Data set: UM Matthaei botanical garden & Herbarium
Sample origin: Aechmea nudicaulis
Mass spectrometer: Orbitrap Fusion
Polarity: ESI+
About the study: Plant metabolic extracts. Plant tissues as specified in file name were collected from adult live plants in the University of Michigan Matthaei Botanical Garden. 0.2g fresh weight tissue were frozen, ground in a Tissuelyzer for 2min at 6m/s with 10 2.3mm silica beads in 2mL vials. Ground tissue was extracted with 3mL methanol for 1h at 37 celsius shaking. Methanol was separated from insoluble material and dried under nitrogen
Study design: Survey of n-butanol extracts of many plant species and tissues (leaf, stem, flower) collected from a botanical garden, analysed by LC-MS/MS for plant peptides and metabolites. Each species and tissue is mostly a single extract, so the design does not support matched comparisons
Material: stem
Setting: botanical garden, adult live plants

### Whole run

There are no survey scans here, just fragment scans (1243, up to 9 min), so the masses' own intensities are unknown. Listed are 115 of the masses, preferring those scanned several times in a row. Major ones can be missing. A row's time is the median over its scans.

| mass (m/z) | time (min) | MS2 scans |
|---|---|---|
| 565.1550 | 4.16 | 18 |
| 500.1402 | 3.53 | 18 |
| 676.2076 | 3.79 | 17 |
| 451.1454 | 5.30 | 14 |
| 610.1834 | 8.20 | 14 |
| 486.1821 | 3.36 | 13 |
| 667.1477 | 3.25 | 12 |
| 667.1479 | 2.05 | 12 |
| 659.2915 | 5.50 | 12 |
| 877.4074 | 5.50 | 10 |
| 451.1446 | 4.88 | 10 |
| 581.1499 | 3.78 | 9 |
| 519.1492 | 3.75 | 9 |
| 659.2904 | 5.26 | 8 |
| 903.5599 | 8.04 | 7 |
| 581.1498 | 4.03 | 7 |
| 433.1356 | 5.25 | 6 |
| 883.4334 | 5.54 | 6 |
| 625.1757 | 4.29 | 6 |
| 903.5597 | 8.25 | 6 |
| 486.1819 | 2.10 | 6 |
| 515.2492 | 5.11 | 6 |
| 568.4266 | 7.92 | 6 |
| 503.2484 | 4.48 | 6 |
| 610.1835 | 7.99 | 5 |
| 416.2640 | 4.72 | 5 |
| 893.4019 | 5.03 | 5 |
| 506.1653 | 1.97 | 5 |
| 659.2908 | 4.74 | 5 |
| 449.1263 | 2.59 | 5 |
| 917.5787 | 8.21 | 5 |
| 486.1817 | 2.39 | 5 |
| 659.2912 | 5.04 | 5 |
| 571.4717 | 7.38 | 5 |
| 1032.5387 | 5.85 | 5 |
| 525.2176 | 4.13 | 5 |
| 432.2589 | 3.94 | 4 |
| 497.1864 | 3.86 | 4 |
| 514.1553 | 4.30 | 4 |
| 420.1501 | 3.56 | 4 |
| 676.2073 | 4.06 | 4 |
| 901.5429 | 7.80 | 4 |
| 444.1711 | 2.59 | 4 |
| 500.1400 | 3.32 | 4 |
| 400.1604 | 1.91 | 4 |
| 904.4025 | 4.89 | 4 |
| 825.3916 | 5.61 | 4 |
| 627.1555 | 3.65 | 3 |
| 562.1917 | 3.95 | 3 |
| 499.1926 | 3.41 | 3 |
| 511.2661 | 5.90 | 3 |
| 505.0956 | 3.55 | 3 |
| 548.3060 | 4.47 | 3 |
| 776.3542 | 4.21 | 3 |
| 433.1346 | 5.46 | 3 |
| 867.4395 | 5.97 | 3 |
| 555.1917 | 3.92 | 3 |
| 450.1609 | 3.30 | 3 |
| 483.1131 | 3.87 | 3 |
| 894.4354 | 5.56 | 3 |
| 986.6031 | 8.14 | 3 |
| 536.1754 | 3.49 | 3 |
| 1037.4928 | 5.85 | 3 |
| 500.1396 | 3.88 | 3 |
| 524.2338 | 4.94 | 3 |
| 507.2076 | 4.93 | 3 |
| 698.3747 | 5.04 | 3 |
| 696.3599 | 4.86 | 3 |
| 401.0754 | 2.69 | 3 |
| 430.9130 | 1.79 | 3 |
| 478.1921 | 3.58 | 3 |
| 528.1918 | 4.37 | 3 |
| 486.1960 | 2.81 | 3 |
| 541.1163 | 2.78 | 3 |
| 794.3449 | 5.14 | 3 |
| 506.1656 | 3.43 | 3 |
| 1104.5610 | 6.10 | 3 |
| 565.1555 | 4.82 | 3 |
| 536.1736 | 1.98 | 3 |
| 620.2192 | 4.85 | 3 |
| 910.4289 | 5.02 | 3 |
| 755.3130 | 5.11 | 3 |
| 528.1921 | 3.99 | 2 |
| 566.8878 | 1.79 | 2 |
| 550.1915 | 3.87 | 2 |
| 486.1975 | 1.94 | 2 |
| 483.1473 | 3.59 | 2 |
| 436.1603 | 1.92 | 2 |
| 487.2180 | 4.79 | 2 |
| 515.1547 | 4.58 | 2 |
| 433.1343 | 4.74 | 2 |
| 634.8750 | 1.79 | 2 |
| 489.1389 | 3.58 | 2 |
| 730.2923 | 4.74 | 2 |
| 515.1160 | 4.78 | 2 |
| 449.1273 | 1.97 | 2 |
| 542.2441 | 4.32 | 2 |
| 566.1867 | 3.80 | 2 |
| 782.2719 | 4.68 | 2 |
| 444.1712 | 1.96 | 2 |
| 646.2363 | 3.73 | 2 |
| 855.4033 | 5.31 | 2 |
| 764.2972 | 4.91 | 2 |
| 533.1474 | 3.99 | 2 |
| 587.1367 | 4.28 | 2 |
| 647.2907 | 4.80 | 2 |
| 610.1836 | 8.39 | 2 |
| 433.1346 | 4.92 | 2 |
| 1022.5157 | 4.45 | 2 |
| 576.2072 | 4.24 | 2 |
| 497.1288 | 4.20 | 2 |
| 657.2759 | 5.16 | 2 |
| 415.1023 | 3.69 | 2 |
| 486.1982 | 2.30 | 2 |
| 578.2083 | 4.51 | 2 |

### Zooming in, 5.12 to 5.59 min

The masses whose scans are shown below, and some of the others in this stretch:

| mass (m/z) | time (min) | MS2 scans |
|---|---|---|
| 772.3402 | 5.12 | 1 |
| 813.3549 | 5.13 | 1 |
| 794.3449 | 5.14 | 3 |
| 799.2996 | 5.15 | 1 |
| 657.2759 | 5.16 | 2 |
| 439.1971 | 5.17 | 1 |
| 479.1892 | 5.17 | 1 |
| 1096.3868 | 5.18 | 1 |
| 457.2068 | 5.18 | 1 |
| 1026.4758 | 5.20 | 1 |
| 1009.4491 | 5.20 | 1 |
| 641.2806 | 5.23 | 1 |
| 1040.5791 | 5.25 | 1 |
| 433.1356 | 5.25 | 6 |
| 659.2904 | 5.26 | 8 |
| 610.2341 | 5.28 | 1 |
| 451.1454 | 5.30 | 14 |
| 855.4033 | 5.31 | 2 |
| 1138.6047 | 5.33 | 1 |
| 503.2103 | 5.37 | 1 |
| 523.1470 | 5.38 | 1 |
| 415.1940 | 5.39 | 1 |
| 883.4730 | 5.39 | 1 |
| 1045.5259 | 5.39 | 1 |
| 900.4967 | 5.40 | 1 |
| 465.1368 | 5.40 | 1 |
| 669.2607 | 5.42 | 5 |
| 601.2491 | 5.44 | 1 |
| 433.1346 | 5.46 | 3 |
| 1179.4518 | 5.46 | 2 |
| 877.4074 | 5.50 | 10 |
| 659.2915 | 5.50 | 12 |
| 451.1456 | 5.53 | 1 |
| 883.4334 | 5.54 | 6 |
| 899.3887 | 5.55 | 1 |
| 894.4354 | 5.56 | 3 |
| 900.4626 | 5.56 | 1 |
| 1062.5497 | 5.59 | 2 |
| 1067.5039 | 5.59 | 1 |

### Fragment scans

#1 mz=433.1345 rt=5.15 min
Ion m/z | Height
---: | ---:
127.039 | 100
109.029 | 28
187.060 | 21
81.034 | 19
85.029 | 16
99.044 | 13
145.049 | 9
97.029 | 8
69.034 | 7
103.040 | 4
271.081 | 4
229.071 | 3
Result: The ion is C18H25O12+. Estimated probability 1.00. Class: Saccharolipids.
Peak formulas, by exact mass:
- 69.034 C4H5O+
- 81.034 C5H5O+
- 85.029 C4H5O2+
- 97.029 C5H5O2+
- 99.044 C5H7O2+
- 103.040 C4H7O3+
- 109.029 C6H5O2+
- 187.060 C8H11O5+

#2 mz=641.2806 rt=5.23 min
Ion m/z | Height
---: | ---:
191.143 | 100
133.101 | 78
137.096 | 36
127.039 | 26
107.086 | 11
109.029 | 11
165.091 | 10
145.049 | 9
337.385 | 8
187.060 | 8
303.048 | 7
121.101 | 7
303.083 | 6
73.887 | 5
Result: The ion is C31H45O14+. Estimated probability 0.94.
Peak formulas, by exact mass:
- 107.086 C8H11+
- 109.029 C6H5O2+
- 121.101 C9H13+
- 133.101 C10H13+
- 137.096 C9H13O+
- 165.091 C10H13O2+
- 187.060 C8H11O5+
- 191.143 C13H19O+

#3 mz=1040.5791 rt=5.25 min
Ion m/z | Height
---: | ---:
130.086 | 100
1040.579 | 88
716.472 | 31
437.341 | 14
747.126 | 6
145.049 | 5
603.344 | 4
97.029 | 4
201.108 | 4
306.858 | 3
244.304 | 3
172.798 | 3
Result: Neutral losses: C12H20O10 to 716.472. Small ions: 130.086 C6H12NO2+. Formula: undetermined. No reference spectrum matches.

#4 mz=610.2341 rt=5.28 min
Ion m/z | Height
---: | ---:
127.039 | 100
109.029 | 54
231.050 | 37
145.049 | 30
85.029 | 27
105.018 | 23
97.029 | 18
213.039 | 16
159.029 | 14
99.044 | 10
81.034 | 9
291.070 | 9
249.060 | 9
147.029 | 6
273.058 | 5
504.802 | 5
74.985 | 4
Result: Ion C25H40NO16+; neutral C25H36O16, RDBE 8; structure open.
Peak formulas, by exact mass:
- 81.034 C5H5O+
- 85.029 C4H5O2+
- 97.029 C5H5O2+
- 99.044 C5H7O2+
- 105.018 C3H5O4+
- 109.029 C6H5O2+
- 147.029 C5H7O5+
- 159.029 C6H7O5+
- 213.039 C9H9O6+
- 231.050 C9H11O7+
- 249.060 C9H13O8+
- 291.070 C11H15O9+

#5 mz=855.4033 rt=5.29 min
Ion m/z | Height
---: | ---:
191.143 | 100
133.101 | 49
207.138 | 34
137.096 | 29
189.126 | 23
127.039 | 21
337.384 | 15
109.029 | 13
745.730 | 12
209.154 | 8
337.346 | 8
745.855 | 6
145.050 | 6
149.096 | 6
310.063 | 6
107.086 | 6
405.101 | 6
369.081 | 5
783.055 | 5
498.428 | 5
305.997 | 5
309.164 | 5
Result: Likely formula C42H62O18 ([M+H]+, ion C42H63O18+). This ion alone may not settle the call. Estimated probability 0.81.
Peak formulas, by exact mass:
- 107.086 C8H11+
- 109.029 C6H5O2+
- 133.101 C10H13+
- 137.096 C9H13O+
- 149.096 C10H13O+
- 191.143 C13H19O+
- 207.138 C13H19O2+
- 209.154 C13H21O2+
- 309.164 C24H21+
- 337.346 C23H45O+
- 337.384 C24H49+
- 369.081 C16H17O10+
- 405.101 C16H21O12+

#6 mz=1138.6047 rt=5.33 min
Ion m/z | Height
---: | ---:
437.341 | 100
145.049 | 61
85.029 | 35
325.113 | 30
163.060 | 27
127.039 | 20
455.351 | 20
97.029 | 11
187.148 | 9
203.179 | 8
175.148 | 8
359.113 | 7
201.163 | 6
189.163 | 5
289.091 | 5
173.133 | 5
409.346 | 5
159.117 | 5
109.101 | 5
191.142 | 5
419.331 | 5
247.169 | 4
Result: Likely formula C54H88O24 ([M+NH4]+, ion C54H92NO24+). Estimated probability 0.96.
Peak formulas, by exact mass:
- 85.029 C4H5O2+
- 97.029 C5H5O2+
- 109.101 C8H13+
- 159.117 C12H15+
- 163.060 C6H11O5+
- 173.133 C13H17+
- 175.148 C13H19+
- 187.148 C14H19+
- 189.163 C14H21+
- 191.142 C13H19O+
- 201.163 C15H21+
- 203.179 C15H23+
- 247.169 C16H23O2+
- 289.091 C12H17O8+
- 325.113 C12H21O10+
- 359.113 C19H19O7+
- 409.346 C29H45O+
- 419.331 C30H43O+
- 437.341 C30H45O2+
- 455.351 C30H47O3+

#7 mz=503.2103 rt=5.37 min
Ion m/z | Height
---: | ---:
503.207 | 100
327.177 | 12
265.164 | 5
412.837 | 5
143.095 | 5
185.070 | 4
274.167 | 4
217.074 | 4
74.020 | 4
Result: Best ion formula, uncertain: C21H36NaO12+. This ion alone may not settle the call.

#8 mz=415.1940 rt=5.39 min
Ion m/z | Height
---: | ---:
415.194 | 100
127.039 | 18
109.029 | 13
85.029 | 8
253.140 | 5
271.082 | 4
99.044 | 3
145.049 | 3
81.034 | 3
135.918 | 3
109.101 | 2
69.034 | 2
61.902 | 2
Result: Best ion formula, uncertain: C20H31O9+. This scan alone may not settle the call. Estimated probability 0.62.
Peak formulas, by exact mass:
- 69.034 C4H5O+
- 81.034 C5H5O+
- 85.029 C4H5O2+
- 99.044 C5H7O2+
- 109.029 C6H5O2+
- 109.101 C8H13+
- 271.082 C12H15O7+
- 415.194 C20H31O9+ precursor

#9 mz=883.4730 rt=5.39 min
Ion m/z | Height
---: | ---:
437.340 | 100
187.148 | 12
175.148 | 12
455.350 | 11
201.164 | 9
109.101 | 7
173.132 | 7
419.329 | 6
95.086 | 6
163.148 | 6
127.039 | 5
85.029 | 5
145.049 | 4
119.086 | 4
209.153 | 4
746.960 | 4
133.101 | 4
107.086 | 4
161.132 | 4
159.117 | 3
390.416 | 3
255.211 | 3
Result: Likely formula C45H70O17 ([M+H]+, ion C45H71O17+). Estimated probability 0.75.
Peak formulas, by exact mass:
- 85.029 C4H5O2+
- 95.086 C7H11+
- 109.101 C8H13+
- 119.086 C9H11+
- 163.148 C12H19+
- 173.132 C13H17+
- 175.148 C13H19+
- 187.148 C14H19+
- 201.164 C15H21+
- 209.153 C13H21O2+
- 419.329 C30H43O+
- 437.340 C30H45O2+
- 455.350 C30H47O3+

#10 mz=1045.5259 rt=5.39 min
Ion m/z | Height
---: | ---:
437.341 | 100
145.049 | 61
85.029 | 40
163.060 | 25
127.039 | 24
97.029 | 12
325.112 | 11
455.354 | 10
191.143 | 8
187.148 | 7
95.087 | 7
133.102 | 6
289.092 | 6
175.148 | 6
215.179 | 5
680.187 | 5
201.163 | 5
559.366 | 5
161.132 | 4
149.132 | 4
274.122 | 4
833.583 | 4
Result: Likely formula C51H80O22 ([M+H]+, ion C51H81O22+). Estimated probability 0.73. Class: Prenol lipids.
Peak formulas, by exact mass:
- 85.029 C4H5O2+
- 97.029 C5H5O2+
- 133.102 C10H13+
- 149.132 C11H17+
- 161.132 C12H17+
- 163.060 C6H11O5+
- 175.148 C13H19+
- 187.148 C14H19+
- 191.143 C13H19O+
- 201.163 C15H21+
- 215.179 C16H23+
- 289.092 C12H17O8+
- 325.112 C12H21O10+
- 437.341 C30H45O2+

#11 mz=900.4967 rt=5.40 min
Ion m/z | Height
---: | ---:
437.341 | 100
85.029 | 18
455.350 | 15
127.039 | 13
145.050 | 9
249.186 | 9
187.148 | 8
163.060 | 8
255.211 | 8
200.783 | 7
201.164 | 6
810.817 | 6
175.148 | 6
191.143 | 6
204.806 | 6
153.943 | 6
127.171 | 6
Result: Appears at about the same time as scan 9, and together they fit one molecule, C45H70O17, as [M+H]+ there and [M+NH4]+ here. That would make the ion C45H74NO17+.
Peak formulas, by exact mass:
- 85.029 C4H5O2+
- 163.060 C6H11O5+
- 175.148 C13H19+
- 187.148 C14H19+
- 191.143 C13H19O+
- 201.164 C15H21+
- 249.186 C16H25O2+
- 255.211 C19H27+
- 437.341 C30H45O2+
- 455.350 C30H47O3+

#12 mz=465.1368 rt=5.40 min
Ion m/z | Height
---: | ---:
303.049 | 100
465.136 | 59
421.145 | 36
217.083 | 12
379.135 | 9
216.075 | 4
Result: Best ion formula, uncertain: C22H25O11+. This scan alone may not settle the call. Estimated probability 0.83.
Peak formulas, by exact mass:
- 303.049 C15H11O7+
- 465.136 C22H25O11+ precursor

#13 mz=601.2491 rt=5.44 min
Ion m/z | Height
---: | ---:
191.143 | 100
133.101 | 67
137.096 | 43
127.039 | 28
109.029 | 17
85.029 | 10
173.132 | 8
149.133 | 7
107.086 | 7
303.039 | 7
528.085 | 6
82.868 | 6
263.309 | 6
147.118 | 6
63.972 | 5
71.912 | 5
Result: Likely formula C28H40O14 ([M+H]+, ion C28H41O14+). Estimated probability 0.85.
Possible structures for C28H40O14 [M+H]+ (probability):
- 0.15 CC1=CC(=O)CC(C)(C)C1C=CC(C)OC1OC(COC(=O)CC(=O)O)C(O)C(OC(=O)CC(C)(O)CC(=O)O)C1O (in silico)
- 0.85 other
Peak formulas, by exact mass:
- 85.029 C4H5O2+
- 107.086 C8H11+
- 109.029 C6H5O2+
- 133.101 C10H13+
- 137.096 C9H13O+
- 149.133 C11H17+
- 173.132 C13H17+
- 191.143 C13H19O+

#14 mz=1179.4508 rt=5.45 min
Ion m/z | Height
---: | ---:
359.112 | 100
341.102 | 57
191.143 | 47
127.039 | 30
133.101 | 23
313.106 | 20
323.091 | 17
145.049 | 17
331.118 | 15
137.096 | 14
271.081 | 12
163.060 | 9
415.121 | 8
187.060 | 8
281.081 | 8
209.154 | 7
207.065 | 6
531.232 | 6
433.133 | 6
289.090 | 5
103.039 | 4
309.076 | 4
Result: Small ions: 137.096 C9H13O+, 133.101 C10H13+. Formula: undetermined. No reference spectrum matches.

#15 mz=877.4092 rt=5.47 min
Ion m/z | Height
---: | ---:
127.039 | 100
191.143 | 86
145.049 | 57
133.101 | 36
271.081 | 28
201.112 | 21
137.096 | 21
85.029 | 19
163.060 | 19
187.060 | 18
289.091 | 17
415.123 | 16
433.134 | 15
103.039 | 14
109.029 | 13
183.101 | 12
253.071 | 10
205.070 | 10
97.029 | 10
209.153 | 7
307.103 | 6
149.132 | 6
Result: Best ion formula, uncertain: C41H65O20+. Estimated probability 0.78.
Peak formulas, by exact mass:
- 85.029 C4H5O2+
- 97.029 C5H5O2+
- 103.039 C4H7O3+
- 109.029 C6H5O2+
- 133.101 C10H13+
- 137.096 C9H13O+
- 149.132 C11H17+
- 163.060 C6H11O5+
- 183.101 C10H15O3+
- 187.060 C8H11O5+
- 191.143 C13H19O+
- 201.112 C10H17O4+
- 205.070 C8H13O6+
- 209.153 C13H21O2+
- 253.071 C12H13O6+
- 271.081 C12H15O7+
- 289.091 C12H17O8+
- 307.103 C12H19O9+
- 415.123 C18H23O11+
- 433.134 C18H25O12+

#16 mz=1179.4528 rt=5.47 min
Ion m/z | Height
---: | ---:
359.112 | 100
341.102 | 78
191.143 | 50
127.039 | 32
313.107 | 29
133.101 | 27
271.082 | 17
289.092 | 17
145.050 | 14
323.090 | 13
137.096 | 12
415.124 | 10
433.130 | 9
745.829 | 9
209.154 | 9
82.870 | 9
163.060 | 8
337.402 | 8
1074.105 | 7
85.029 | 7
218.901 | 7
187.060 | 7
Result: Small ions: 137.096 C9H13O+, 133.101 C10H13+, 85.029 C4H5O2+. Formula: undetermined. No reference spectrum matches.

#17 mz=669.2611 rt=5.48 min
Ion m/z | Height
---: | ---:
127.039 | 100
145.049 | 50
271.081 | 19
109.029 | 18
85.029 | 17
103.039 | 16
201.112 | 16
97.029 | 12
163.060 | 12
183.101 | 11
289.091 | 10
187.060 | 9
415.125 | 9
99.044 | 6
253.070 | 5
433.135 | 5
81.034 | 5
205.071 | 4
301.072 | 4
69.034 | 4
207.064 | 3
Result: Formula candidates: C28H45O18+ 0.75. The first would be C28H44O18 as [M+H]+. Under C28H45O18+: fragment formulas: 433.135 C18H25O12+, 415.125 C18H23O11+, 301.072 C16H13O6+, 289.091 C12H17O8+, 271.081 C12H15O7+, 253.070 C12H13O6+, 205.071 C8H13O6+, 201.112 C10H17O4+, 187.060 C8H11O5+, 183.101 C10H15O3+, 163.060 C6H11O5+, 109.029 C6H5O2+, 103.039 C4H7O3+, 99.044 C5H7O2+, 97.029 C5H5O2+, 85.029 C4H5O2+, 81.034 C5H5O+. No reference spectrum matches.

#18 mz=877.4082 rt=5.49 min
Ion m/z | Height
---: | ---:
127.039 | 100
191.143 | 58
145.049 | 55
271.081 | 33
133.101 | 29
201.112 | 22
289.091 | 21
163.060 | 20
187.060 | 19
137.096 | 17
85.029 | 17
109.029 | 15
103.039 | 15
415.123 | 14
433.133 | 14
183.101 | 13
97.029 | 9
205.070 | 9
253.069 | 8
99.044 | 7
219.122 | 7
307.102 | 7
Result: Best ion formula, uncertain: C41H65O20+. Estimated probability 0.78.
Peak formulas, by exact mass:
- 85.029 C4H5O2+
- 97.029 C5H5O2+
- 99.044 C5H7O2+
- 103.039 C4H7O3+
- 109.029 C6H5O2+
- 133.101 C10H13+
- 137.096 C9H13O+
- 163.060 C6H11O5+
- 183.101 C10H15O3+
- 187.060 C8H11O5+
- 191.143 C13H19O+
- 201.112 C10H17O4+
- 205.070 C8H13O6+
- 219.122 C10H19O5+
- 253.069 C12H13O6+
- 271.081 C12H15O7+
- 289.091 C12H17O8+
- 307.102 C12H19O9+
- 415.123 C18H23O11+
- 433.133 C18H25O12+

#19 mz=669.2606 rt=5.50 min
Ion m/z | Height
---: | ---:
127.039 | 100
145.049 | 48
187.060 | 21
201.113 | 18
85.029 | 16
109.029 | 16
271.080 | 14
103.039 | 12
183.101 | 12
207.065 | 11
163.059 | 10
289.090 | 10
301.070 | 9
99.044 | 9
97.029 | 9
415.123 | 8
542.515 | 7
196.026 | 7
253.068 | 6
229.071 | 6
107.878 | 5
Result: Small ions: 109.029 C6H5O2+, 103.039 C4H7O3+, 99.044 C5H7O2+, 97.029 C5H5O2+, 85.029 C4H5O2+. Formula: undetermined. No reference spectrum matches.

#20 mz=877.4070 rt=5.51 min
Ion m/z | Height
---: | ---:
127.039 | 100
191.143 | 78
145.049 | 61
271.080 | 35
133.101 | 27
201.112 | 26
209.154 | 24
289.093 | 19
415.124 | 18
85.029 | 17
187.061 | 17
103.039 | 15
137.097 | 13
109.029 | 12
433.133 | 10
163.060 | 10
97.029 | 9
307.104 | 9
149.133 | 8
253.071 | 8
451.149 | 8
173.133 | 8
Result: Best ion formula, uncertain: C41H65O20+. Estimated probability 0.78.
Peak formulas, by exact mass:
- 85.029 C4H5O2+
- 97.029 C5H5O2+
- 103.039 C4H7O3+
- 109.029 C6H5O2+
- 133.101 C10H13+
- 137.097 C9H13O+
- 149.133 C11H17+
- 163.060 C6H11O5+
- 173.133 C13H17+
- 187.061 C8H11O5+
- 191.143 C13H19O+
- 201.112 C10H17O4+
- 209.154 C13H21O2+
- 253.071 C12H13O6+
- 271.080 C12H15O7+
- 289.093 C12H17O8+
- 307.104 C12H19O9+
- 415.124 C18H23O11+
- 433.133 C18H25O12+
- 451.149 C36H19+

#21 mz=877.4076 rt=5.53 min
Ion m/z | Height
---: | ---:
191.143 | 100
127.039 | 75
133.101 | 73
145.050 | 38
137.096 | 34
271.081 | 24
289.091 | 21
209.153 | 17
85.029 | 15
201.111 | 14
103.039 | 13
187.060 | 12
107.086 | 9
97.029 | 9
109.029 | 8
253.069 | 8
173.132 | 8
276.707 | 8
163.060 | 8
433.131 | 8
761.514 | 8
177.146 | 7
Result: Best ion formula, uncertain: C41H65O20+. Estimated probability 0.78.
Peak formulas, by exact mass:
- 85.029 C4H5O2+
- 97.029 C5H5O2+
- 103.039 C4H7O3+
- 107.086 C8H11+
- 109.029 C6H5O2+
- 133.101 C10H13+
- 137.096 C9H13O+
- 163.060 C6H11O5+
- 173.132 C13H17+
- 187.060 C8H11O5+
- 191.143 C13H19O+
- 209.153 C13H21O2+
- 253.069 C12H13O6+
- 271.081 C12H15O7+
- 289.091 C12H17O8+

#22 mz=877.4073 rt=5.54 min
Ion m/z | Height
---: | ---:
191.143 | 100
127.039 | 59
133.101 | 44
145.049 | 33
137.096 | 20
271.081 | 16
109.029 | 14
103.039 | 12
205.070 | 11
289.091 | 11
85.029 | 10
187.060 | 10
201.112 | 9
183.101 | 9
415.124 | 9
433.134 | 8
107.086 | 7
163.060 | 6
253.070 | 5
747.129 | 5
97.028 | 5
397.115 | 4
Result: Best ion formula, uncertain: C41H65O20+. Estimated probability 0.78.
Peak formulas, by exact mass:
- 85.029 C4H5O2+
- 97.028 C5H5O2+
- 103.039 C4H7O3+
- 107.086 C8H11+
- 109.029 C6H5O2+
- 133.101 C10H13+
- 137.096 C9H13O+
- 163.060 C6H11O5+
- 183.101 C10H15O3+
- 187.060 C8H11O5+
- 191.143 C13H19O+
- 201.112 C10H17O4+
- 205.070 C8H13O6+
- 253.070 C12H13O6+
- 271.081 C12H15O7+
- 289.091 C12H17O8+
- 415.124 C18H23O11+
- 433.134 C18H25O12+

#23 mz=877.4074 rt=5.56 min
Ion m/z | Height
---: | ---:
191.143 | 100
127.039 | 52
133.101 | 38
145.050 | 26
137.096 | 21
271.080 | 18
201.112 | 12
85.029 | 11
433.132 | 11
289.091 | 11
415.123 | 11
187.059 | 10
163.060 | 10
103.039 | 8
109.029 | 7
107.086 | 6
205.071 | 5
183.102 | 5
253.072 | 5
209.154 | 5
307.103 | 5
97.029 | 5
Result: Best ion formula, uncertain: C41H65O20+. Estimated probability 0.78.
Peak formulas, by exact mass:
- 85.029 C4H5O2+
- 97.029 C5H5O2+
- 103.039 C4H7O3+
- 107.086 C8H11+
- 109.029 C6H5O2+
- 133.101 C10H13+
- 137.096 C9H13O+
- 163.060 C6H11O5+
- 183.102 C10H15O3+
- 187.059 C8H11O5+
- 191.143 C13H19O+
- 201.112 C10H17O4+
- 205.071 C8H13O6+
- 209.154 C13H21O2+
- 271.080 C12H15O7+
- 289.091 C12H17O8+
- 307.103 C12H19O9+
- 415.123 C18H23O11+
- 433.132 C18H25O12+

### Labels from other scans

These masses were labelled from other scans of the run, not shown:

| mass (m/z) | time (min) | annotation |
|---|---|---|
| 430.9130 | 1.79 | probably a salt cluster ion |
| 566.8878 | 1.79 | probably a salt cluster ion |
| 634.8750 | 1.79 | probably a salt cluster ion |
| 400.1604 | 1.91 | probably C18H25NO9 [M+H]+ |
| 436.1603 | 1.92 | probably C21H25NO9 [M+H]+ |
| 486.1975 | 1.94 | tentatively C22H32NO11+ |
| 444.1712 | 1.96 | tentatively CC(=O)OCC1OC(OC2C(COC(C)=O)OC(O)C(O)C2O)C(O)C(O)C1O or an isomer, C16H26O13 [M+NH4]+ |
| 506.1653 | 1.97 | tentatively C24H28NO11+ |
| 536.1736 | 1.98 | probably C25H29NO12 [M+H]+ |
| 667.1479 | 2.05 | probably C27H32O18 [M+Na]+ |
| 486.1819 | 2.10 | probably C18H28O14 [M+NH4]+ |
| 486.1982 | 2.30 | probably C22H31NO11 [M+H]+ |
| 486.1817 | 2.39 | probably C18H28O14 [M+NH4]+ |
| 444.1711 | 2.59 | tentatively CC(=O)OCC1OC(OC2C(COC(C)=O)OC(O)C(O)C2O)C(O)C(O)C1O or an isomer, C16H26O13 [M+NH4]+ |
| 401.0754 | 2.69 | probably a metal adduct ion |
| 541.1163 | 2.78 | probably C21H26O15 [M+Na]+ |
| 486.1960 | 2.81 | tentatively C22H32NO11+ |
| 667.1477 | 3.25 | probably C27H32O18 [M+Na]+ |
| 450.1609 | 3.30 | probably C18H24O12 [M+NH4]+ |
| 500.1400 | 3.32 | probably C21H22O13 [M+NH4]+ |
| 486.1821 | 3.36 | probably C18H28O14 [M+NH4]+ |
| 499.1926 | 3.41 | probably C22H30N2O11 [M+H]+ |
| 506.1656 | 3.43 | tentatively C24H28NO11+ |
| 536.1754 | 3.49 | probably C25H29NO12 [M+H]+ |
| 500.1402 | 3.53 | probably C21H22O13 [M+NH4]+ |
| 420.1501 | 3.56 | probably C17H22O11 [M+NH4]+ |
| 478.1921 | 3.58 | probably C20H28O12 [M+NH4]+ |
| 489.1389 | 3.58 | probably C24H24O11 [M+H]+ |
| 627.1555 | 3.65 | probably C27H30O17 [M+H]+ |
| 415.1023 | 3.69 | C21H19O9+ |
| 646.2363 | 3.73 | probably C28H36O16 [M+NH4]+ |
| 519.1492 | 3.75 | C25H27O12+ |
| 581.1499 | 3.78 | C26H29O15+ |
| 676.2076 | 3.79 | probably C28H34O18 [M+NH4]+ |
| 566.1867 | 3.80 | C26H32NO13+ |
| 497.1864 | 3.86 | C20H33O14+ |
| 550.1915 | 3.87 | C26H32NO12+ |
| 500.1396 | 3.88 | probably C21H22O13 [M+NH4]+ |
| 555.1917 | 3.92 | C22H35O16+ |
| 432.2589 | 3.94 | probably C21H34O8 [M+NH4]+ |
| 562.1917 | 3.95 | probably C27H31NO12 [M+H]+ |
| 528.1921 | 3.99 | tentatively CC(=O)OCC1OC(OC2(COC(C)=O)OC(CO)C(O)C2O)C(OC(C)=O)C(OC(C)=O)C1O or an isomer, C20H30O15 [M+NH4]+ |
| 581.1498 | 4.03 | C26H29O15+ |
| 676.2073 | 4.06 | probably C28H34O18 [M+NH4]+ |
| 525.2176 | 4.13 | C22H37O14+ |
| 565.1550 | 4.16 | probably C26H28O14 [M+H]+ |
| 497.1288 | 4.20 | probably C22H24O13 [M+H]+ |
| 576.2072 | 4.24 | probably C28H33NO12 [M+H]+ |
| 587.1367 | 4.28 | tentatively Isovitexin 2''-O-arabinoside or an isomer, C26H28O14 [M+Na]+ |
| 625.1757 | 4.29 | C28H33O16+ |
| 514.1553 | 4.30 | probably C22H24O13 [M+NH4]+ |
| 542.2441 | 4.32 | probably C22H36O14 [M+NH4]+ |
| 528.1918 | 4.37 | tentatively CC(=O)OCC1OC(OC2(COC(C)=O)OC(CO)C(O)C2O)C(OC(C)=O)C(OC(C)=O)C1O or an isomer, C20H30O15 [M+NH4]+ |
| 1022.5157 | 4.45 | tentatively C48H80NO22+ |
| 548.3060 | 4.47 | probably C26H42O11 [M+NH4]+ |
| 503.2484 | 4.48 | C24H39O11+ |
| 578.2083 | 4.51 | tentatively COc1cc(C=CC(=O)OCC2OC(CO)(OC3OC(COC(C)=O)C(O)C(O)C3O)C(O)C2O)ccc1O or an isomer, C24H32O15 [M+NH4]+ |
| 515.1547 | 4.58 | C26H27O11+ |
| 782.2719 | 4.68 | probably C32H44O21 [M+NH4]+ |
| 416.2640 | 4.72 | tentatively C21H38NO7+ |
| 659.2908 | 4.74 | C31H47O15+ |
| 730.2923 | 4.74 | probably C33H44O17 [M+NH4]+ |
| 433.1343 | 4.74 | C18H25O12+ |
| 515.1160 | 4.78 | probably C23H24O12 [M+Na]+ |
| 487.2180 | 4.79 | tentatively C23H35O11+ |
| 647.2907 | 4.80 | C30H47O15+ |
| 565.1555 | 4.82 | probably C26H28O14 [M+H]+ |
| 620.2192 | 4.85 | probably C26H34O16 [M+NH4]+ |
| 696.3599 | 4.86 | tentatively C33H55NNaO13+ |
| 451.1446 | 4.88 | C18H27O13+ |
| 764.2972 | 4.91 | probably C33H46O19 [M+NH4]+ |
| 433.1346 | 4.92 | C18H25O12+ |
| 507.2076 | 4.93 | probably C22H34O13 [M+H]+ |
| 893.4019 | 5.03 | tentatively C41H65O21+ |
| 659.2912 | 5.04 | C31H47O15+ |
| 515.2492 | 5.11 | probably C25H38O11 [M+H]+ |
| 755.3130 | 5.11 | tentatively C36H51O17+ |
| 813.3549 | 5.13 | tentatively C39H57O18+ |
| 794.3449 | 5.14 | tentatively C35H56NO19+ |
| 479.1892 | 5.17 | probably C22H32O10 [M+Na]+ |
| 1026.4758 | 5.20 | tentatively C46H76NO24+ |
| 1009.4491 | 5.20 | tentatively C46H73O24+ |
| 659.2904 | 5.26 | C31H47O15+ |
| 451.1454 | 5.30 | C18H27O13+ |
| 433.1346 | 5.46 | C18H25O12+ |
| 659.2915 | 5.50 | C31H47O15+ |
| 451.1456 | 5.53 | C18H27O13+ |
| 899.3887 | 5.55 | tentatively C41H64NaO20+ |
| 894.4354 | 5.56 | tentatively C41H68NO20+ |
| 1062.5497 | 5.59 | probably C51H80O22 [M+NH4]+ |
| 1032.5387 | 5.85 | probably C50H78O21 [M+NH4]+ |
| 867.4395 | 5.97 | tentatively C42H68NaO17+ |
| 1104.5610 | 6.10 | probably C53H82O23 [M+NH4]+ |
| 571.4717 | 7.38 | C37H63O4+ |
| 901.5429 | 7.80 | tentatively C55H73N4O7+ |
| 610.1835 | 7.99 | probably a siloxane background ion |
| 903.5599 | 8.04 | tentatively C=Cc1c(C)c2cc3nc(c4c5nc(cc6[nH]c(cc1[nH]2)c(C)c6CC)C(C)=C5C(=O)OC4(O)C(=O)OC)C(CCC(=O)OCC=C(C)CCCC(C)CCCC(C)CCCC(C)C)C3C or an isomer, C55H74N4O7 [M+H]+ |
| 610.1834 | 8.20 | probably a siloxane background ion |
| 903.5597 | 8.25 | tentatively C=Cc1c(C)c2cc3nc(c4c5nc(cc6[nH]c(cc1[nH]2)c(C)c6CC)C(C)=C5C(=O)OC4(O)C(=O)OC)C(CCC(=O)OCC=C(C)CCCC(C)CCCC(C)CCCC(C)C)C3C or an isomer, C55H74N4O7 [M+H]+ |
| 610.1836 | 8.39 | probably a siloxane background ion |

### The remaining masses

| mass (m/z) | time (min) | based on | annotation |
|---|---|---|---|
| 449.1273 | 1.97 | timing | probably [M+Na]+ of the molecule that gives 444.1712 (C16H26O13) |
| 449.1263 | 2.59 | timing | probably [M+Na]+ of the molecule that gives 444.1711 (C16H26O13) |
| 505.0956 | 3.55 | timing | probably [M+Na]+ of the molecule that gives 500.1402 (C21H22O13) |
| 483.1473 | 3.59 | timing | probably [M+Na]+ of the molecule that gives 478.1921 (C20H28O12) |
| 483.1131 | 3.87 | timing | probably [M+H]+ of the molecule that gives 500.1396 (C21H22O13) |
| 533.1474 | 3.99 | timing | probably [M+Na]+ of the molecule that gives 528.1921 (C20H30O15) |
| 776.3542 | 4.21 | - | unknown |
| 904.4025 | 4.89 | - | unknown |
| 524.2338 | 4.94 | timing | probably [M+NH4]+ of the molecule that gives 507.2076 (C22H34O13) |
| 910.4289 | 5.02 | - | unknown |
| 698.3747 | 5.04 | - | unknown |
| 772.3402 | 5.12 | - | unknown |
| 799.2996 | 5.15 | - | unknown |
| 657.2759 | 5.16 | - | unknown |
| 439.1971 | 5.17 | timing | probably [M+H-H2O]+ of the molecule that gives 479.1892 (C22H32O10) |
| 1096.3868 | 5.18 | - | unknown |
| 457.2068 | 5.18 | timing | probably [M+H]+ of the molecule that gives 479.1892 (C22H32O10) |
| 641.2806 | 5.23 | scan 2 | C31H45O14+ |
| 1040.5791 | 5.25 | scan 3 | unknown |
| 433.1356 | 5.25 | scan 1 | C18H25O12+ |
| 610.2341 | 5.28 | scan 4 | C25H40NO16+ |
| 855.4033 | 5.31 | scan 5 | probably C42H62O18 [M+H]+ |
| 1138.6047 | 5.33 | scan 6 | probably C54H88O24 [M+NH4]+ |
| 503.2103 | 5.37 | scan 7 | tentatively C21H36NaO12+ |
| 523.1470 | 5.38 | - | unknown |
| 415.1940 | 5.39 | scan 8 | tentatively C20H31O9+ |
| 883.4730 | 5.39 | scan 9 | probably C45H70O17 [M+H]+ |
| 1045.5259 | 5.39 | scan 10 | probably C51H80O22 [M+H]+ |
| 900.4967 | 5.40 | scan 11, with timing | probably [M+NH4]+ of the molecule that gives 883.4730 (C45H70O17) |
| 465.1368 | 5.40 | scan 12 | tentatively C22H25O11+ |
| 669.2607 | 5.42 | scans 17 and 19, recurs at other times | unknown (perhaps background, or a peak's tail) |
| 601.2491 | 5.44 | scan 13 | probably C28H40O14 [M+H]+ |
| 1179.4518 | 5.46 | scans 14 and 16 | unknown |
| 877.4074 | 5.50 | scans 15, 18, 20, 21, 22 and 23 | tentatively C41H65O20+ |
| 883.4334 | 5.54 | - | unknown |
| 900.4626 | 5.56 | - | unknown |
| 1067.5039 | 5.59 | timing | probably [M+Na]+ of the molecule that gives 1062.5497 (C51H80O22) |
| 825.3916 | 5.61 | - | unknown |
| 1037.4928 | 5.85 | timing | probably [M+Na]+ of the molecule that gives 1032.5387 (C50H78O21) |
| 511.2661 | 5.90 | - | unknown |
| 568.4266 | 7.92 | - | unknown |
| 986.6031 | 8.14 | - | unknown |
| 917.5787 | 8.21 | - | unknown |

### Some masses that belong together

- At 1.96 min, 2 masses probably come from one molecule, tentatively CC(=O)OCC1OC(OC2C(COC(C)=O)OC(O)C(O)C2O)C(O)C(O)C1O or an isomer (C16H26O13): 444.1712 [M+NH4]+ and 449.1273 [M+Na]+.
- At 2.59 min, 2 masses probably come from one molecule, tentatively CC(=O)OCC1OC(OC2C(COC(C)=O)OC(O)C(O)C2O)C(O)C(O)C1O or an isomer (C16H26O13): 444.1711 [M+NH4]+ and 449.1263 [M+Na]+.
- At 3.53 min, 2 masses probably come from one molecule, C21H22O13: 500.1402 [M+NH4]+ and 505.0956 [M+Na]+.
- At 3.58 min, 2 masses probably come from one molecule, C20H28O12: 478.1921 [M+NH4]+ and 483.1473 [M+Na]+.
- At 3.88 min, 2 masses probably come from one molecule, C21H22O13: 500.1396 [M+NH4]+ and 483.1131 [M+H]+.
- At 3.99 min, 2 masses probably come from one molecule, tentatively CC(=O)OCC1OC(OC2(COC(C)=O)OC(CO)C(O)C2O)C(OC(C)=O)C(OC(C)=O)C1O or an isomer (C20H30O15): 528.1921 [M+NH4]+ and 533.1474 [M+Na]+.
- At 4.93 min, 2 masses probably come from one molecule, C22H34O13: 507.2076 [M+H]+ and 524.2338 [M+NH4]+.
- At 5.17 min, 3 masses probably come from one molecule, C22H32O10: 479.1892 [M+Na]+, 457.2068 [M+H]+ and 439.1971 [M+H-H2O]+.
- At 5.39 min, 2 masses probably come from one molecule, C45H70O17: 883.4730 [M+H]+ and 900.4967 [M+NH4]+.
- At 5.59 min, 2 masses probably come from one molecule, C51H80O22: 1062.5497 [M+NH4]+ and 1067.5039 [M+Na]+.
- At 5.85 min, 2 masses probably come from one molecule, C50H78O21: 1032.5387 [M+NH4]+ and 1037.4928 [M+Na]+.